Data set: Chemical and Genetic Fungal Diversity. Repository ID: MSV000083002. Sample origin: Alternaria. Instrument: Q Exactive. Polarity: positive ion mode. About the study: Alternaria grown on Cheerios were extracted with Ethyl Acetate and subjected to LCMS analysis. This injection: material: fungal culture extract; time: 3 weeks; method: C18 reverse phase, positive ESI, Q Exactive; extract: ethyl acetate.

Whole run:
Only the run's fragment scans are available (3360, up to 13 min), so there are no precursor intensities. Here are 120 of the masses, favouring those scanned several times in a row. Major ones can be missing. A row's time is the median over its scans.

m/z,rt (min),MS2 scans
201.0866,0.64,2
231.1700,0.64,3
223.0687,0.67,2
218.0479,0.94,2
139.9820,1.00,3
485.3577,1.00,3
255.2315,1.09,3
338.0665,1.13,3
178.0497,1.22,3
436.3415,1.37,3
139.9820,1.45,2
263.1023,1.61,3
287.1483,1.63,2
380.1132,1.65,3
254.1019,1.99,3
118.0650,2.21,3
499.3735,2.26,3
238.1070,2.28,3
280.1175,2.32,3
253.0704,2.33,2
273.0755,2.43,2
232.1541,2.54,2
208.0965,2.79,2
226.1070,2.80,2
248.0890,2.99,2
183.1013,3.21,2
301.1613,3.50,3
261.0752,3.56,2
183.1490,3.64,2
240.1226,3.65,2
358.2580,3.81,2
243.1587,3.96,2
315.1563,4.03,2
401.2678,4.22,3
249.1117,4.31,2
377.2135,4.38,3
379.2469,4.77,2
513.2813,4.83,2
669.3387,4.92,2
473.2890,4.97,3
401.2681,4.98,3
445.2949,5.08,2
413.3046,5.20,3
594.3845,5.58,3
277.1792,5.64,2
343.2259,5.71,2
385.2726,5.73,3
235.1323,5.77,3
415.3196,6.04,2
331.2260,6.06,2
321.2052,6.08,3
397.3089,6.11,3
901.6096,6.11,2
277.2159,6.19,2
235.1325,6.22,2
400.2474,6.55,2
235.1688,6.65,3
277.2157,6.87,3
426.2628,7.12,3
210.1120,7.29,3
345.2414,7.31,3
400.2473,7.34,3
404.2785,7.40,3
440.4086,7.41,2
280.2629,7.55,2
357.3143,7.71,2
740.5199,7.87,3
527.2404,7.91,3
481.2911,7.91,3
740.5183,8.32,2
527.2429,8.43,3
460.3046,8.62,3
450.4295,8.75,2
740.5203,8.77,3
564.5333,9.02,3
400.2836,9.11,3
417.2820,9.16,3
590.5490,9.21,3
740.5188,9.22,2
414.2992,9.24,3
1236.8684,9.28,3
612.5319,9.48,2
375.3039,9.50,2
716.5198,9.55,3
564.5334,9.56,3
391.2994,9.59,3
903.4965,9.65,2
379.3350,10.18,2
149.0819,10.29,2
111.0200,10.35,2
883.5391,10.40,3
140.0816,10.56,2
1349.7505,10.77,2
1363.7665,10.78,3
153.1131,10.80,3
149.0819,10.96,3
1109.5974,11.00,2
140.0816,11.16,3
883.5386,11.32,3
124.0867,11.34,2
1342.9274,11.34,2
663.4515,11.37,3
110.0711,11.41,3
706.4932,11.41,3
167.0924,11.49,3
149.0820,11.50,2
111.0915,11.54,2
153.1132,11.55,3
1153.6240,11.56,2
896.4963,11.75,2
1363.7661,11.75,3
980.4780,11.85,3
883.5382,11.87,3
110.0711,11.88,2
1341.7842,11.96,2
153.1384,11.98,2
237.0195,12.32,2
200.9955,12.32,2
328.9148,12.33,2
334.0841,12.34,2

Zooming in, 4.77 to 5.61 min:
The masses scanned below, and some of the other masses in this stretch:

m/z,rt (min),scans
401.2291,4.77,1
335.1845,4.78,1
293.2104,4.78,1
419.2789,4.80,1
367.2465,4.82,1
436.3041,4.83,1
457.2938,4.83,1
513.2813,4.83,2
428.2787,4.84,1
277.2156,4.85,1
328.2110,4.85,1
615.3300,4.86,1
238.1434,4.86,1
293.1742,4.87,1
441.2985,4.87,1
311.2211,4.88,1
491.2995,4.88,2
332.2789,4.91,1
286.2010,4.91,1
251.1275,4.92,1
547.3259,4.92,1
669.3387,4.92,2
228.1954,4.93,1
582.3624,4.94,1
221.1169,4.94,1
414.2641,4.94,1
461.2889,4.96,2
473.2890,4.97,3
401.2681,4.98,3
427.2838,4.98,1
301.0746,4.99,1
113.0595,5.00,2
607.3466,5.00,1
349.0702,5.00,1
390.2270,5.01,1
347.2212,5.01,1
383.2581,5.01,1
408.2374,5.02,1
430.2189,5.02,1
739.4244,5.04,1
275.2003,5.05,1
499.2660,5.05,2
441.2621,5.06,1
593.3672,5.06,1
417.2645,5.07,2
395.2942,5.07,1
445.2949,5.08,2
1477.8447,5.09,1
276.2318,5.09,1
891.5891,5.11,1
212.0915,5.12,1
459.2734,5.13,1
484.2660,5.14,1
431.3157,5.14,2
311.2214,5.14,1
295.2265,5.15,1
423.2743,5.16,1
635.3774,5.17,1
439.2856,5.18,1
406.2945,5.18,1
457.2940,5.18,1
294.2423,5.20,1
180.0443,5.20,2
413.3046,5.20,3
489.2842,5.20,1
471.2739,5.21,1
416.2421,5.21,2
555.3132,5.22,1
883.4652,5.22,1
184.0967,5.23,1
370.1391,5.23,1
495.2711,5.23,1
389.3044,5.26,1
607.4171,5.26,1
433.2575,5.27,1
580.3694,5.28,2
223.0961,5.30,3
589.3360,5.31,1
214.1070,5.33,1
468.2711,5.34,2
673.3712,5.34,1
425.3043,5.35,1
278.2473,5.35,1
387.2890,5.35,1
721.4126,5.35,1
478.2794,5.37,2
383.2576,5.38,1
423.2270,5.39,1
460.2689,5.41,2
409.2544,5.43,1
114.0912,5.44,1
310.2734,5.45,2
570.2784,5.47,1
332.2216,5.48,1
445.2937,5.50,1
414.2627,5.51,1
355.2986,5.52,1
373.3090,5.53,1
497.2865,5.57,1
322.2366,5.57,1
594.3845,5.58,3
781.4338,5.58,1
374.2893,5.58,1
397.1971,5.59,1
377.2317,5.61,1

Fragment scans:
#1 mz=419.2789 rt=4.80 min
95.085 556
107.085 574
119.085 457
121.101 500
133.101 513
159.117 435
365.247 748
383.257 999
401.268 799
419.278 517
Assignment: Likely formula C25H38O5 ([M+H]+, ion C25H39O5+). Estimated probability 0.84.
Peaks: m/z 95.085 C7H11+; m/z 107.085 C8H11+; m/z 119.085 C9H11+; m/z 121.101 C9H13+; m/z 133.101 C10H13+; m/z 159.117 C12H15+; m/z 365.247 C25H33O2+; m/z 383.257 C25H35O3+; m/z 401.268 C25H37O4+; m/z 419.278 C25H39O5+ precursor

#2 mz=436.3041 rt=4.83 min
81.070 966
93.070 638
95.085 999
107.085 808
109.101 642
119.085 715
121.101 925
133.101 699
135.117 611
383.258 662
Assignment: Elutes with scan 1, and the two masses fit one molecule, C25H38O5, as [M+H]+ there and [M+NH4]+ here. The ion is then C25H42NO5+.
Peaks: m/z 81.070 C6H9+; m/z 93.070 C7H9+; m/z 95.085 C7H11+; m/z 107.085 C8H11+; m/z 109.101 C8H13+; m/z 119.085 C9H11+; m/z 121.101 C9H13+; m/z 133.101 C10H13+; m/z 135.117 C10H15+; m/z 383.258 C25H35O3+

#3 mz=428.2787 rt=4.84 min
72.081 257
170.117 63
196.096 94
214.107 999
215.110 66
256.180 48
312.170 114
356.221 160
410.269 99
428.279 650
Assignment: Likely formula C26H37NO4 ([M+H]+, ion C26H38NO4+). Estimated probability 0.84.
Peaks: m/z 72.081 C4H10N+; m/z 170.117 C9H16NO2+; m/z 196.096 C10H14NO3+; m/z 214.107 C10H16NO4+; m/z 356.221 C22H30NO3+; m/z 410.269 C26H36NO3+; m/z 428.279 C26H38NO4+ precursor

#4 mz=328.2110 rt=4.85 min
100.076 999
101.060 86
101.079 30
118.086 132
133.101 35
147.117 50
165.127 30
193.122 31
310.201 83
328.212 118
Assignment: The ion is C17H30NO5+. Estimated probability 0.98.
Peaks: m/z 100.076 C5H10NO+; m/z 101.060 C5H9O2+; m/z 118.086 C5H12NO2+; m/z 147.117 C11H15+; m/z 310.201 C17H28NO4+; m/z 328.212 C17H30NO5+ precursor

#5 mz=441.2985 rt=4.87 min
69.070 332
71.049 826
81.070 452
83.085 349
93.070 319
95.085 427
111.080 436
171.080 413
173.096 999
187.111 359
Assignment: The ion is C28H41O4+. Estimated probability 0.99. Likely class: Steroids and steroid derivatives.
Peaks: m/z 69.070 C5H9+; m/z 71.049 C4H7O+; m/z 81.070 C6H9+; m/z 83.085 C6H11+; m/z 93.070 C7H9+; m/z 95.085 C7H11+; m/z 111.080 C7H11O+; m/z 171.080 C12H11O+; m/z 173.096 C12H13O+; m/z 187.111 C13H15O+

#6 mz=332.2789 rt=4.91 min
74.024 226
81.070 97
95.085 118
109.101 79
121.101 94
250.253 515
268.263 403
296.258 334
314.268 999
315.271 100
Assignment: Likely formula C18H37NO4 ([M+H]+, ion C18H38NO4+). Estimated probability 1.00.
Peaks: m/z 74.024 C2H4NO2+; m/z 81.070 C6H9+; m/z 95.085 C7H11+; m/z 109.101 C8H13+; m/z 121.101 C9H13+; m/z 250.253 C17H32N+; m/z 268.263 C17H34NO+; m/z 296.258 C18H34NO2+; m/z 314.268 C18H36NO3+
Chance of each structure for C18H37NO4 [M+H]+: 0.10 Simplifungin, CCCCCCC(O)CCCCCCCCC(O)C(N)C(=O)O; 0.03 CCCCCCCCCCCCCC(O)CC(O)C(N)C(=O)O (in silico); 0.87 other

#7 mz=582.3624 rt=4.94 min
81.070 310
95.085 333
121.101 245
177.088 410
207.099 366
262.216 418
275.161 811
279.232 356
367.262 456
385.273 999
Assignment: The ion is C31H52NO9+. Estimated probability 0.92.
Peaks: m/z 81.070 C6H9+; m/z 95.085 C7H11+; m/z 121.101 C9H13+; m/z 262.216 C17H28NO+; m/z 279.232 C18H31O2+; m/z 385.273 C25H37O3+

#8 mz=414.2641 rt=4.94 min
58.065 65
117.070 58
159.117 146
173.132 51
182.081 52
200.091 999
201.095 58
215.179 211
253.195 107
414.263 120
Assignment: Likely formula C25H35NO4 ([M+H]+, ion C25H36NO4+). Estimated probability 0.94.
Peaks: m/z 58.065 C3H8N+; m/z 117.070 C9H9+; m/z 159.117 C12H15+; m/z 173.132 C13H17+; m/z 182.081 C9H12NO3+; m/z 200.091 C9H14NO4+; m/z 215.179 C16H23+; m/z 253.195 C19H25+; m/z 414.263 C25H36NO4+ precursor
Chance of each structure for C25H35NO4 [M+H]+: 0.08 Phomasetin, CC=CC=CC1C(C)=CC2CC(C)CCC2C1(C)C(O)=C1C(=O)C(CO)N(C)C1=O; 0.03 Coniosetin, CC=CC=CC1C(C)=CC2CC(C)CCC2C1(C)C(O)=C1C(=O)C(C(C)O)N=C1O; 0.89 other

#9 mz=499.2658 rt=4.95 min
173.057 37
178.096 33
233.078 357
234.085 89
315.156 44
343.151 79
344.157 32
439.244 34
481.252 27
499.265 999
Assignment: Likely formula C27H40O7 ([M+Na]+, ion C27H40NaO7+). Estimated probability 0.99.
Peaks: m/z 173.057 C9H10NaO2+; m/z 233.078 C11H14NaO4+; m/z 234.085 C11H15NaO4+•; m/z 315.156 C17H24NaO4+; m/z 343.151 C18H24NaO5+; m/z 439.244 C25H36NaO5+; m/z 499.265 C27H40NaO7+ precursor
Chance of each structure for C27H40O7 [M+Na]+: 0.13 asnovolin I, COC(=O)CCC1(C)C(C(C)(C)O)CCC(C)C12CC1(C)C(C)=C(C(=O)OC)C(=O)C(C)=C1O2; 0.87 other

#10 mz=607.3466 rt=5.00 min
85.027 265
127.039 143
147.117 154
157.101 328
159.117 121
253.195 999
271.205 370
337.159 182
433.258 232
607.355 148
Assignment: Likely formula C33H50O10 ([M+H]+, ion C33H51O10+). Estimated probability 0.99.
Peaks: m/z 127.039 C6H7O3+; m/z 147.117 C11H15+; m/z 157.101 C12H13+; m/z 159.117 C12H15+; m/z 253.195 C19H25+; m/z 271.205 C19H27O+; m/z 433.258 C25H37O6+

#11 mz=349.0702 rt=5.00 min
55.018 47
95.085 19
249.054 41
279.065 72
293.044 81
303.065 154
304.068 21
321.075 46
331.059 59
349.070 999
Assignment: The ion is C20H13O6+. Estimated probability 1.00.
Peaks: m/z 55.018 C3H3O+; m/z 249.054 C16H9O3+; m/z 279.065 C17H11O4+; m/z 293.044 C17H9O5+; m/z 303.065 C19H11O4+; m/z 321.075 C19H13O5+; m/z 331.059 C20H11O5+; m/z 349.070 C20H13O6+ precursor

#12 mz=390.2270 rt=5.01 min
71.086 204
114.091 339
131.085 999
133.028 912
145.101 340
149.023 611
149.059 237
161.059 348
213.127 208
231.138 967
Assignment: The ion is C22H32NO5+. Estimated probability 1.00.
Peaks: m/z 71.086 C5H11+; m/z 114.091 C6H12NO+; m/z 131.085 C10H11+; m/z 133.028 C8H5O2+; m/z 145.101 C11H13+; m/z 149.023 C8H5O3+; m/z 149.059 C9H9O2+; m/z 161.059 C10H9O2+; m/z 213.127 C15H17O+; m/z 231.138 C15H19O2+

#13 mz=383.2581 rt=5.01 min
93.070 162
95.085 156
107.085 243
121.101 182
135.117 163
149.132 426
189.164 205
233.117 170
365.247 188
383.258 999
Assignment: The ion is C25H35O3+. Estimated probability 0.96.
Peaks: m/z 93.070 C7H9+; m/z 95.085 C7H11+; m/z 107.085 C8H11+; m/z 121.101 C9H13+; m/z 135.117 C10H15+; m/z 149.132 C11H17+; m/z 189.164 C14H21+; m/z 233.117 C14H17O3+; m/z 365.247 C25H33O2+; m/z 383.258 C25H35O3+ precursor

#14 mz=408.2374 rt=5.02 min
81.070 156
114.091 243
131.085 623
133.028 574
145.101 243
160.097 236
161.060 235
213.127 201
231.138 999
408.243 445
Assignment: Likely formula C22H33NO6 ([M+H]+, ion C22H34NO6+). Estimated probability 0.97. Likely class: Naphthofurans.
Peaks: m/z 81.070 C6H9+; m/z 114.091 C6H12NO+; m/z 131.085 C10H11+; m/z 133.028 C8H5O2+; m/z 145.101 C11H13+; m/z 160.097 C7H14NO3+; m/z 161.060 C10H9O2+; m/z 213.127 C15H17O+; m/z 231.138 C15H19O2+
Chance of each structure for C22H33NO6 [M+H]+: 0.46 Berkedrimane B, CC(=O)NC(C(=O)OC1CCC(C)(C)C2CC=C3C(=O)OCC3(O)C12C)C(C)C; 0.08 Minioluteumide D, CC(=O)NC(C(=O)OC1CCC(C)(C)C2CC(O)C3=C(COC3=O)C12C)C(C)C; 0.46 other

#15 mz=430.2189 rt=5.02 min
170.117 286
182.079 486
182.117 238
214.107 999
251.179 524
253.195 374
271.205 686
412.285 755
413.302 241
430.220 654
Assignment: Elutes with scan 14, and the two masses fit one molecule, C22H33NO6, as [M+H]+ there and [M+Na]+ here. [M+Na]+ of C22H33NO6; a weak lead is Berkedrimane B, CC(=O)NC(C(=O)OC1CCC(C)(C)C2CC=C3C(=O)OCC3(O)C12C)C(C)C or something close to it. Estimated probability 0.55.
Peaks: m/z 170.117 C9H16NO2+; m/z 182.079 C7H13NNaO3+; m/z 182.117 C10H16NO2+; m/z 214.107 C10H16NO4+; m/z 251.179 C19H23+; m/z 253.195 C19H25+; m/z 271.205 C19H27O+; m/z 430.220 C22H33NNaO6+ precursor
Chance of each structure for C22H33NO6 [M+Na]+: 0.19 Berkedrimane B, CC(=O)NC(C(=O)OC1CCC(C)(C)C2CC=C3C(=O)OCC3(O)C12C)C(C)C; 0.04 Minioluteumide E, CC(=O)NC(C(=O)OC1CC2C(C)(C)CCC(O)C2(C)C2=C1C(=O)OC2)C(C)C; 0.03 Minioluteumide D, CC(=O)NC(C(=O)OC1CCC(C)(C)C2CC(O)C3=C(COC3=O)C12C)C(C)C; 0.74 other

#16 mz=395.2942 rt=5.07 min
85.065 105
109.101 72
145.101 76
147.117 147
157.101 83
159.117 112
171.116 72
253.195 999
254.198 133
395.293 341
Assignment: The ion is C27H39O2+. Estimated probability 1.00.
Peaks: m/z 85.065 C5H9O+; m/z 109.101 C8H13+; m/z 145.101 C11H13+; m/z 147.117 C11H15+; m/z 157.101 C12H13+; m/z 159.117 C12H15+; m/z 171.116 C13H15+; m/z 253.195 C19H25+; m/z 395.293 C27H39O2+ precursor

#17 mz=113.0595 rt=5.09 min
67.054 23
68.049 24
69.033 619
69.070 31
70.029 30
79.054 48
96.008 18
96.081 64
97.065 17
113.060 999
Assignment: The ion is C6H9O2+. Estimated probability 1.00.
Peaks: m/z 69.033 C4H5O+; m/z 69.070 C5H9+; m/z 113.060 C6H9O2+ precursor
Chance of each structure for C6H10O3 [M+H-H2O]+: 0.39 (Hydroxyethyl)methacrylate, C=C(C)C(=O)OCCO; 0.61 other

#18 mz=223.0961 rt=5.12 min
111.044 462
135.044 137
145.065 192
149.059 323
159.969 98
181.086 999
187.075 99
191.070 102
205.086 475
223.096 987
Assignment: The ion is C12H15O4+. Estimated probability 1.00.
Peaks: m/z 111.044 C6H7O2+; m/z 135.044 C8H7O2+; m/z 145.065 C10H9O+; m/z 149.059 C9H9O2+; m/z 181.086 C10H13O3+; m/z 187.075 C12H11O2+; m/z 191.070 C11H11O3+; m/z 205.086 C12H13O3+; m/z 223.096 C12H15O4+ precursor

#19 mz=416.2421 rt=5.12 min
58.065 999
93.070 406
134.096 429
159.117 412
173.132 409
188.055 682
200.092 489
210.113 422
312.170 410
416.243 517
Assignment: Likely formula C24H33NO5 ([M+H]+, ion C24H34NO5+). Estimated probability 0.96.
Peaks: m/z 58.065 C3H8N+; m/z 93.070 C7H9+; m/z 134.096 C9H12N+; m/z 159.117 C12H15+; m/z 173.132 C13H17+; m/z 188.055 C7H10NO5+; m/z 200.092 C9H14NO4+; m/z 210.113 C11H16NO3+; m/z 416.243 C24H34NO5+ precursor

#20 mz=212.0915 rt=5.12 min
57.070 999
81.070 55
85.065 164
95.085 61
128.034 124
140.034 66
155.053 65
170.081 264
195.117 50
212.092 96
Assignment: The ion is C10H14NO4+. Estimated probability 0.99.
Peaks: m/z 57.070 C4H9+; m/z 81.070 C6H9+; m/z 85.065 C5H9O+; m/z 95.085 C7H11+; m/z 128.034 C5H6NO3+; m/z 140.034 C6H6NO3+; m/z 170.081 C8H12NO3+; m/z 212.092 C10H14NO4+ precursor

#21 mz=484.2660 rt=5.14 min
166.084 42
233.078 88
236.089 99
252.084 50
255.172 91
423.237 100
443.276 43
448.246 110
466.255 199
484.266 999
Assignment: Likely formula C26H39NO6 ([M+Na]+, ion C26H39NNaO6+). Estimated probability 0.93.
Peaks: m/z 166.084 C7H13NNaO2+; m/z 233.078 C11H14NaO4+; m/z 236.089 C10H15NNaO4+; m/z 252.084 C10H15NNaO5+; m/z 255.172 C16H24NaO+; m/z 423.237 C24H34NNaO4+•; m/z 466.255 C26H37NNaO5+; m/z 484.266 C26H39NNaO6+ precursor

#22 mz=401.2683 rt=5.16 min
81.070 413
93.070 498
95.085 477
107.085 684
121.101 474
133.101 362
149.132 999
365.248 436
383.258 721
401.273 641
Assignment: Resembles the [M+H-H2O]+ spectrum of terpestacin (CC1=CCC2(C)C(=O)C(O)=C(C(C)CO)C2CC=C(C)C(O)CCC(C)=CCC1, m/z 385.2737); the precursor differs by +O. Ion formula C25H37O4+. Most simply an extra oxygen (hydroxylated or oxidized form), position undetermined. The scaffold is a hypothesis.
Peaks: m/z 81.070 C6H9+; m/z 93.070 C7H9+; m/z 95.085 C7H11+; m/z 107.085 C8H11+; m/z 121.101 C9H13+; m/z 133.101 C10H13+; m/z 149.132 C11H17+; m/z 365.248 C25H33O2+; m/z 383.258 C25H35O3+

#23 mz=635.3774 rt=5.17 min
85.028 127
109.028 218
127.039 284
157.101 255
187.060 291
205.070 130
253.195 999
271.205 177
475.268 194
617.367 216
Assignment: The ion is C35H55O10+. Estimated probability 0.98.
Peaks: m/z 85.028 C4H5O2+; m/z 109.028 C6H5O2+; m/z 127.039 C6H7O3+; m/z 157.101 C12H13+; m/z 187.060 C8H11O5+; m/z 205.070 C8H13O6+; m/z 253.195 C19H25+; m/z 271.205 C19H27O+; m/z 475.268 C27H39O7+; m/z 617.367 C35H53O9+

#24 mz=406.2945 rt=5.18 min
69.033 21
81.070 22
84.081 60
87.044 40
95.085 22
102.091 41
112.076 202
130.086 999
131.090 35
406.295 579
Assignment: The ion is C24H40NO4+. Estimated probability 0.98.
Peaks: m/z 84.081 C5H10N+; m/z 102.091 C5H12NO+; m/z 112.076 C6H10NO+; m/z 130.086 C6H12NO2+; m/z 406.295 C24H40NO4+ precursor

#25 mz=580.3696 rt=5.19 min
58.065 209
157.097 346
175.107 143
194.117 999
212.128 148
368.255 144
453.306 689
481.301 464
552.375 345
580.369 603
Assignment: 3-L-Valinedestruxin B, C29H49N5O7, [M+H]+, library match (level 2). SMILES CCC(C)C1NC(=O)C2CCCN2C(=O)C(CC(C)C)OC(=O)CCNC(=O)C(C)N(C)C(=O)C(C(C)C)NC1=O A positional isomer or stereoisomer could give the same spectrum.
Peaks: m/z 58.065 C3H8N+; m/z 157.097 C7H13N2O2+; m/z 175.107 C7H15N2O3+; m/z 194.117 C11H16NO2+; m/z 212.128 C11H18NO3+; m/z 368.255 C19H34N3O4+; m/z 453.306 C23H41N4O5+; m/z 481.301 C24H41N4O6+; m/z 552.375 C28H50N5O6+; m/z 580.369 C29H50N5O7+ precursor

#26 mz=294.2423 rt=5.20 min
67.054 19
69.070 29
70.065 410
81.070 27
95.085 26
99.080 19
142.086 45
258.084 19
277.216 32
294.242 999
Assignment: The ion is C18H32NO2+. Estimated probability 1.00.
Peaks: m/z 67.054 C5H7+; m/z 69.070 C5H9+; m/z 81.070 C6H9+; m/z 95.085 C7H11+; m/z 99.080 C6H11O+; m/z 277.216 C18H29O2+; m/z 294.242 C18H32NO2+ precursor

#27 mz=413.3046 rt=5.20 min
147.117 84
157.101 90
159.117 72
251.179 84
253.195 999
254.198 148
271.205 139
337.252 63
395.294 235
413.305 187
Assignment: The ion is C27H41O3+. Estimated probability 0.99. Likely class: Steroids and steroid derivatives.
Peaks: m/z 147.117 C11H15+; m/z 157.101 C12H13+; m/z 159.117 C12H15+; m/z 251.179 C19H23+; m/z 253.195 C19H25+; m/z 271.205 C19H27O+; m/z 337.252 C24H33O+; m/z 395.294 C27H39O2+; m/z 413.305 C27H41O3+ precursor

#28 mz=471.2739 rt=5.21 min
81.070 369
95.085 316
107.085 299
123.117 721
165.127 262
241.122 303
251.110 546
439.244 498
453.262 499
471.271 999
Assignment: The ion is C28H39O6+. Estimated probability 0.97.
Peaks: m/z 81.070 C6H9+; m/z 95.085 C7H11+; m/z 107.085 C8H11+; m/z 123.117 C9H15+; m/z 165.127 C11H17O+; m/z 241.122 C16H17O2+; m/z 453.262 C28H37O5+; m/z 471.271 C28H39O6+ precursor

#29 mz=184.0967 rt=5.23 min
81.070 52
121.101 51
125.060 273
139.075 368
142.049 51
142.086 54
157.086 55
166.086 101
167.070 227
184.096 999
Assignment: Likely formula C9H13NO3 ([M+H]+, ion C9H14NO3+). Estimated probability 0.93.
Peaks: m/z 81.070 C6H9+; m/z 125.060 C7H9O2+; m/z 139.075 C8H11O2+; m/z 142.049 C6H8NO3+; m/z 142.086 C7H12NO2+; m/z 157.086 C8H13O3+; m/z 166.086 C9H12NO2+; m/z 167.070 C9H11O3+; m/z 184.096 C9H14NO3+ precursor
Chance of each structure for C9H13NO3 [M+H]+: 0.20 3-Aipta, CC(=O)C1=C(O)C(C(C)C)NC1=O; 0.80 other

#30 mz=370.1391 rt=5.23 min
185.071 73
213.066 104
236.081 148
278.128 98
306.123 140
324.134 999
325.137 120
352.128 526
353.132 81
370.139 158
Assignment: Likely formula C19H19N3O5 ([M+H]+, ion C19H20N3O5+). Estimated probability 1.00.
Peaks: m/z 185.071 C11H9N2O+; m/z 213.066 C12H9N2O2+; m/z 236.081 C14H10N3O+; m/z 278.128 C17H16N3O+; m/z 306.123 C18H16N3O2+; m/z 324.134 C18H18N3O3+; m/z 352.128 C19H18N3O4+; m/z 370.139 C19H20N3O5+ precursor

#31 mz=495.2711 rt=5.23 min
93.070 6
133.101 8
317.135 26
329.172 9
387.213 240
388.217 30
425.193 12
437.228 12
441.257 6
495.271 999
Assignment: Likely formula C28H40O6 ([M+Na]+, ion C28H40NaO6+). Estimated probability 0.98.
Peaks: m/z 317.135 C16H22NaO5+; m/z 387.213 C21H32NaO5+; m/z 425.193 C23H30NaO6+; m/z 437.228 C25H34NaO5+; m/z 495.271 C28H40NaO6+ precursor

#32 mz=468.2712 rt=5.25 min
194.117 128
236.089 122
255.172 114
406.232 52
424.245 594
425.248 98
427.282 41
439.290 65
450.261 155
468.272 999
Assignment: Likely formula C26H39NO5 ([M+Na]+, ion C26H39NNaO5+). Estimated probability 0.92.
Peaks: m/z 194.117 C11H16NO2+; m/z 236.089 C10H15NNaO4+; m/z 255.172 C16H24NaO+; m/z 424.245 C24H35NNaO4+; m/z 450.261 C26H37NNaO4+; m/z 468.272 C26H39NNaO5+ precursor

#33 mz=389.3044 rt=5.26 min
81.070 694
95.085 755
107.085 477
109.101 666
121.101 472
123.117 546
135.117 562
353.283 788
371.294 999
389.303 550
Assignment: The ion is C25H41O3+. Estimated probability 1.00.
Peaks: m/z 81.070 C6H9+; m/z 95.085 C7H11+; m/z 107.085 C8H11+; m/z 109.101 C8H13+; m/z 121.101 C9H13+; m/z 123.117 C9H15+; m/z 135.117 C10H15+; m/z 353.283 C25H37O+; m/z 371.294 C25H39O2+; m/z 389.303 C25H41O3+ precursor

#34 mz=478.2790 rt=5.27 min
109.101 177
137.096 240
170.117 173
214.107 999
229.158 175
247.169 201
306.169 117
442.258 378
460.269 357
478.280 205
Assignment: The ion is C26H40NO7+. Estimated probability 0.99.
Peaks: m/z 109.101 C8H13+; m/z 137.096 C9H13O+; m/z 170.117 C9H16NO2+; m/z 214.107 C10H16NO4+; m/z 229.158 C16H21O+; m/z 247.169 C16H23O2+; m/z 306.169 C17H24NO4+; m/z 442.258 C26H36NO5+; m/z 460.269 C26H38NO6+; m/z 478.280 C26H40NO7+ precursor

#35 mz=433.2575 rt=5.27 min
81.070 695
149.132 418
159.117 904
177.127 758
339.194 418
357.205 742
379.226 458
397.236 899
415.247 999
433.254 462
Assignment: The ion is C25H37O6+. Estimated probability 1.00.
Peaks: m/z 81.070 C6H9+; m/z 149.132 C11H17+; m/z 159.117 C12H15+; m/z 177.127 C12H17O+; m/z 339.194 C22H27O3+; m/z 357.205 C22H29O4+; m/z 379.226 C25H31O3+; m/z 397.236 C25H33O4+; m/z 415.247 C25H35O5+; m/z 433.254 C25H37O6+ precursor

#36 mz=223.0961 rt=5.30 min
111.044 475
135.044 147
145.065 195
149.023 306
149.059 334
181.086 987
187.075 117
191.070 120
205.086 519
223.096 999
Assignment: The ion is C12H15O4+. Estimated probability 1.00.
Peaks: m/z 111.044 C6H7O2+; m/z 135.044 C8H7O2+; m/z 145.065 C10H9O+; m/z 149.023 C8H5O3+; m/z 149.059 C9H9O2+; m/z 181.086 C10H13O3+; m/z 187.075 C12H11O2+; m/z 191.070 C11H11O3+; m/z 205.086 C12H13O3+; m/z 223.096 C12H15O4+ precursor

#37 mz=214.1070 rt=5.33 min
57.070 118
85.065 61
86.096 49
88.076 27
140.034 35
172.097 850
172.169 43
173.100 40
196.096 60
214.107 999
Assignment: The ion is C10H16NO4+. Estimated probability 1.00.
Peaks: m/z 57.070 C4H9+; m/z 85.065 C5H9O+; m/z 86.096 C5H12N+; m/z 140.034 C6H6NO3+; m/z 172.097 C8H14NO3+; m/z 196.096 C10H14NO3+; m/z 214.107 C10H16NO4+ precursor

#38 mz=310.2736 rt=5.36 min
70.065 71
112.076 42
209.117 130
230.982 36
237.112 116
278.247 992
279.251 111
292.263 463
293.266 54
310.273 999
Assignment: The ion is C19H36NO2+. Estimated probability 0.99.
Peaks: m/z 70.065 C4H8N+; m/z 112.076 C6H10NO+; m/z 278.247 C18H32NO+; m/z 292.263 C19H34NO+; m/z 310.273 C19H36NO2+ precursor

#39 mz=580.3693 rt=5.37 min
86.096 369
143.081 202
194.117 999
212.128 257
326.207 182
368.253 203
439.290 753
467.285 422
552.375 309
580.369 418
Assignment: C29H49N5O7, [M+H]+: destruxin B2 or an isomer (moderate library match). CC(C)CC1OC(=O)CCNC(=O)C(C)N(C)C(=O)C(C(C)C)N(C)C(=O)C(C(C)C)NC(=O)C2CCCN2C1=O.
Peaks: m/z 86.096 C5H12N+; m/z 194.117 C11H16NO2+; m/z 212.128 C11H18NO3+; m/z 368.253 C19H34N3O4+; m/z 439.290 C22H39N4O5+; m/z 467.285 C23H39N4O6+; m/z 580.369 C29H50N5O7+ precursor

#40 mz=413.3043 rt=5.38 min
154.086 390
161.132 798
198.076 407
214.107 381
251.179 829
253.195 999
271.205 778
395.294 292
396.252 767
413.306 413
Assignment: The ion is C27H41O3+. Estimated probability 0.99.
Peaks: m/z 161.132 C12H17+; m/z 251.179 C19H23+; m/z 253.195 C19H25+; m/z 271.205 C19H27O+; m/z 395.294 C27H39O2+; m/z 413.306 C27H41O3+ precursor

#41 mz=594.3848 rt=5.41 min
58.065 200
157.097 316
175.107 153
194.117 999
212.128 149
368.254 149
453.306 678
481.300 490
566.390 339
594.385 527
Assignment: Likely formula C30H51N5O7 ([M+H]+, ion C30H52N5O7+). Estimated probability 1.00. Likely class: Peptidomimetics.
Peaks: m/z 58.065 C3H8N+; m/z 157.097 C7H13N2O2+; m/z 175.107 C7H15N2O3+; m/z 194.117 C11H16NO2+; m/z 212.128 C11H18NO3+; m/z 368.254 C19H34N3O4+; m/z 453.306 C23H41N4O5+; m/z 481.300 C24H41N4O6+; m/z 566.390 C29H52N5O6+; m/z 594.385 C30H52N5O7+ precursor
Chance of each structure for C30H51N5O7 [M+H]+: 0.11 Destruxin B, CCC(C)C1N=C(O)C2CCCN2C(=O)C(CC(C)C)OC(=O)CCN=C(O)C(C)N(C)C(=O)C(C(C)C)N(C)C1=O; 0.04 Bursaphelocide-B, CCC(C)C1N=C(O)C2CCCN2C(=O)C(C(C)CC)OC(=O)CCN=C(O)C(C)N(C)C(=O)C(C(C)C)N(C)C1=O; 0.85 other

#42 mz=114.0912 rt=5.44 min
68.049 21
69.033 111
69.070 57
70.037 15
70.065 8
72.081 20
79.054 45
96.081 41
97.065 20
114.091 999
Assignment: The ion is C6H12NO+. Estimated probability 1.00.
Peaks: m/z 68.049 C4H6N+; m/z 69.033 C4H5O+; m/z 69.070 C5H9+; m/z 70.065 C4H8N+; m/z 72.081 C4H10N+; m/z 79.054 C6H7+; m/z 96.081 C6H10N+; m/z 97.065 C6H9O+; m/z 114.091 C6H12NO+ precursor

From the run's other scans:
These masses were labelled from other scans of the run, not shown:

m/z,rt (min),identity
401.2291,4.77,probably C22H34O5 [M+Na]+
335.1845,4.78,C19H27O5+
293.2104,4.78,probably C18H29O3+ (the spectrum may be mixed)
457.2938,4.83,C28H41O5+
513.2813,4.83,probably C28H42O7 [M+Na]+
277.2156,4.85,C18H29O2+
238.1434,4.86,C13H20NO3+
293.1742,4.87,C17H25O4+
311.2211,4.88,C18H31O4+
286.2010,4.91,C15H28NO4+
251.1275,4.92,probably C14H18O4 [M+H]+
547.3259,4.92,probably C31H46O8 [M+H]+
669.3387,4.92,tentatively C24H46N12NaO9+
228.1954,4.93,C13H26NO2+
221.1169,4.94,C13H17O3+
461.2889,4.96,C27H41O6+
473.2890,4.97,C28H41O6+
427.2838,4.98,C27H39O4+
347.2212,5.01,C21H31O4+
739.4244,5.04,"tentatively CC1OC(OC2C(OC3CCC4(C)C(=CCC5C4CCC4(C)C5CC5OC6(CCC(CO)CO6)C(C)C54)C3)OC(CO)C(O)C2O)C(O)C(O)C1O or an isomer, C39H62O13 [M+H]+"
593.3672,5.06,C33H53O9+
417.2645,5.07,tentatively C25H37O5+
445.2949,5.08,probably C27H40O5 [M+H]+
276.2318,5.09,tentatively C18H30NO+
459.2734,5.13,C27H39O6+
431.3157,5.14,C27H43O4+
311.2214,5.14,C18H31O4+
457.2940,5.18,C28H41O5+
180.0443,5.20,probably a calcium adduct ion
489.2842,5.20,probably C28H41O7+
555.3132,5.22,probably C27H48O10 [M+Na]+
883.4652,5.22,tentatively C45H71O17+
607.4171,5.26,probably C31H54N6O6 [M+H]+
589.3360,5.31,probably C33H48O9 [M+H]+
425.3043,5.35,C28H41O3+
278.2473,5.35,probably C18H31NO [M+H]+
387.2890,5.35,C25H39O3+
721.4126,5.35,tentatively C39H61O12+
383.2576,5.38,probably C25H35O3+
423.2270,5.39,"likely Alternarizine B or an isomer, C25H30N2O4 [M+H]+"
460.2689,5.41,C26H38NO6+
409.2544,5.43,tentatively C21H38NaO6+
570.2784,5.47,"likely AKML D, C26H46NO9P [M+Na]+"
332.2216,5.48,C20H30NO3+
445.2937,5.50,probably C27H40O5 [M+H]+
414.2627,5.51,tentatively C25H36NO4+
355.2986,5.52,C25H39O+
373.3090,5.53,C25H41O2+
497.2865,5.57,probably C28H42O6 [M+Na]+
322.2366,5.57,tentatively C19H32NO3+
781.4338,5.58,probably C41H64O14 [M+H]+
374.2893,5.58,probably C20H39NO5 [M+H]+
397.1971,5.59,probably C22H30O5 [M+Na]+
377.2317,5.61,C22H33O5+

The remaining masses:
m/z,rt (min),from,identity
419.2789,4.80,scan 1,probably C25H38O5 [M+H]+
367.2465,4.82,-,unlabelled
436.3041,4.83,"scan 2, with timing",probably [M+NH4]+ of the molecule that gives 419.2789 (C25H38O5)
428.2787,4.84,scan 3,probably C26H37NO4 [M+H]+
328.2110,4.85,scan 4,C17H30NO5+
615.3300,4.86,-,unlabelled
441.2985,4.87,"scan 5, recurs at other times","C28H41O4+ (perhaps background, or a peak's tail)"
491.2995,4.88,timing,probably [M+H]+ of the molecule that gives 513.2813 (C28H42O7)
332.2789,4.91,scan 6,probably C18H37NO4 [M+H]+
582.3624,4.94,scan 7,C31H52NO9+
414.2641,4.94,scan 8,probably C25H35NO4 [M+H]+
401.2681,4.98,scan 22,C25H37O4+
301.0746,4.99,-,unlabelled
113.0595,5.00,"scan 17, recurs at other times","C6H9O2+ (perhaps background, or a peak's tail)"
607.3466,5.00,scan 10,probably C33H50O10 [M+H]+
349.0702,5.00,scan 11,C20H13O6+
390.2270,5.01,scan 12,C22H32NO5+
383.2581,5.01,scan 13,C25H35O3+
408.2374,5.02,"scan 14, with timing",probably [M+H]+ of the molecule that gives 430.2189 (tentatively Berkedrimane B or an isomer)
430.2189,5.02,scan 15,"tentatively Berkedrimane B or an isomer, C22H33NO6 [M+Na]+"
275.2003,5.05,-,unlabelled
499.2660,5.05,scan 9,probably C27H40O7 [M+Na]+
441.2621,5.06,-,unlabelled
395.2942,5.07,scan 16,C27H39O2+
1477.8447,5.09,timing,probably [2M+H]+ of the molecule that gives 739.4244 (C39H62O13)
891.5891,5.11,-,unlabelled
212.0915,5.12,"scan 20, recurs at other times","C10H14NO4+ (perhaps background, or a peak's tail)"
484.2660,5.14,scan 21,probably C26H39NO6 [M+Na]+
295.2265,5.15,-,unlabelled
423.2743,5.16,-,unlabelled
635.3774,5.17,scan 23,C35H55O10+
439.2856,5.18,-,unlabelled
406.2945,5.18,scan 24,C24H40NO4+
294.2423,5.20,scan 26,C18H32NO2+
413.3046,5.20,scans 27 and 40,C27H41O3+
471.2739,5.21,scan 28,C28H39O6+
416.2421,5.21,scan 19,probably C24H33NO5 [M+H]+
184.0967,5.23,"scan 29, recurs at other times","probably C9H13NO3 [M+H]+ (perhaps background, or a peak's tail)"
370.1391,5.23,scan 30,probably C19H19N3O5 [M+H]+
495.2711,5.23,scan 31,probably C28H40O6 [M+Na]+
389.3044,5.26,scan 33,C25H41O3+
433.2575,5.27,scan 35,C25H37O6+
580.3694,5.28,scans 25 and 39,"putatively 3-L-Valinedestruxin B or an isomer, C29H49N5O7 [M+H]+"
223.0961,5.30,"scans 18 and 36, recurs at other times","C12H15O4+ (perhaps background, or a peak's tail)"
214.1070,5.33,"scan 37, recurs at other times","C10H16NO4+ (perhaps background, or a peak's tail)"
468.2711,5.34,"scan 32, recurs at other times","probably C26H39NO5 [M+Na]+ (perhaps background, or a peak's tail)"
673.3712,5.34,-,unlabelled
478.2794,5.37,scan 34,C26H40NO7+
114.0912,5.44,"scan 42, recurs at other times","C6H12NO+ (perhaps background, or a peak's tail)"
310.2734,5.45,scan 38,C19H36NO2+
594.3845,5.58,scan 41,probably C30H51N5O7 [M+H]+

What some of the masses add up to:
- At 4.80 min, 2 masses probably come from one molecule, C25H38O5: 419.2789 [M+H]+ and 436.3041 [M+NH4]+.
- At 4.83 min, 2 masses probably come from one molecule, C28H42O7: 513.2813 [M+Na]+ and 491.2995 [M+H]+.
- At 5.02 min, 2 masses probably come from one molecule, tentatively Berkedrimane B or an isomer (C22H33NO6): 430.2189 [M+Na]+ and 408.2374 [M+H]+.
- At 5.04 min, 2 masses probably come from one molecule, tentatively CC1OC(OC2C(OC3CCC4(C)C(=CCC5C4CCC4(C)C5CC5OC6(CCC(CO)CO6)C(C)C54)C3)OC(CO)C(O)C2O)C(O)C(O)C1O or an isomer (C39H62O13): 739.4244 [M+H]+ and 1477.8447 [2M+H]+.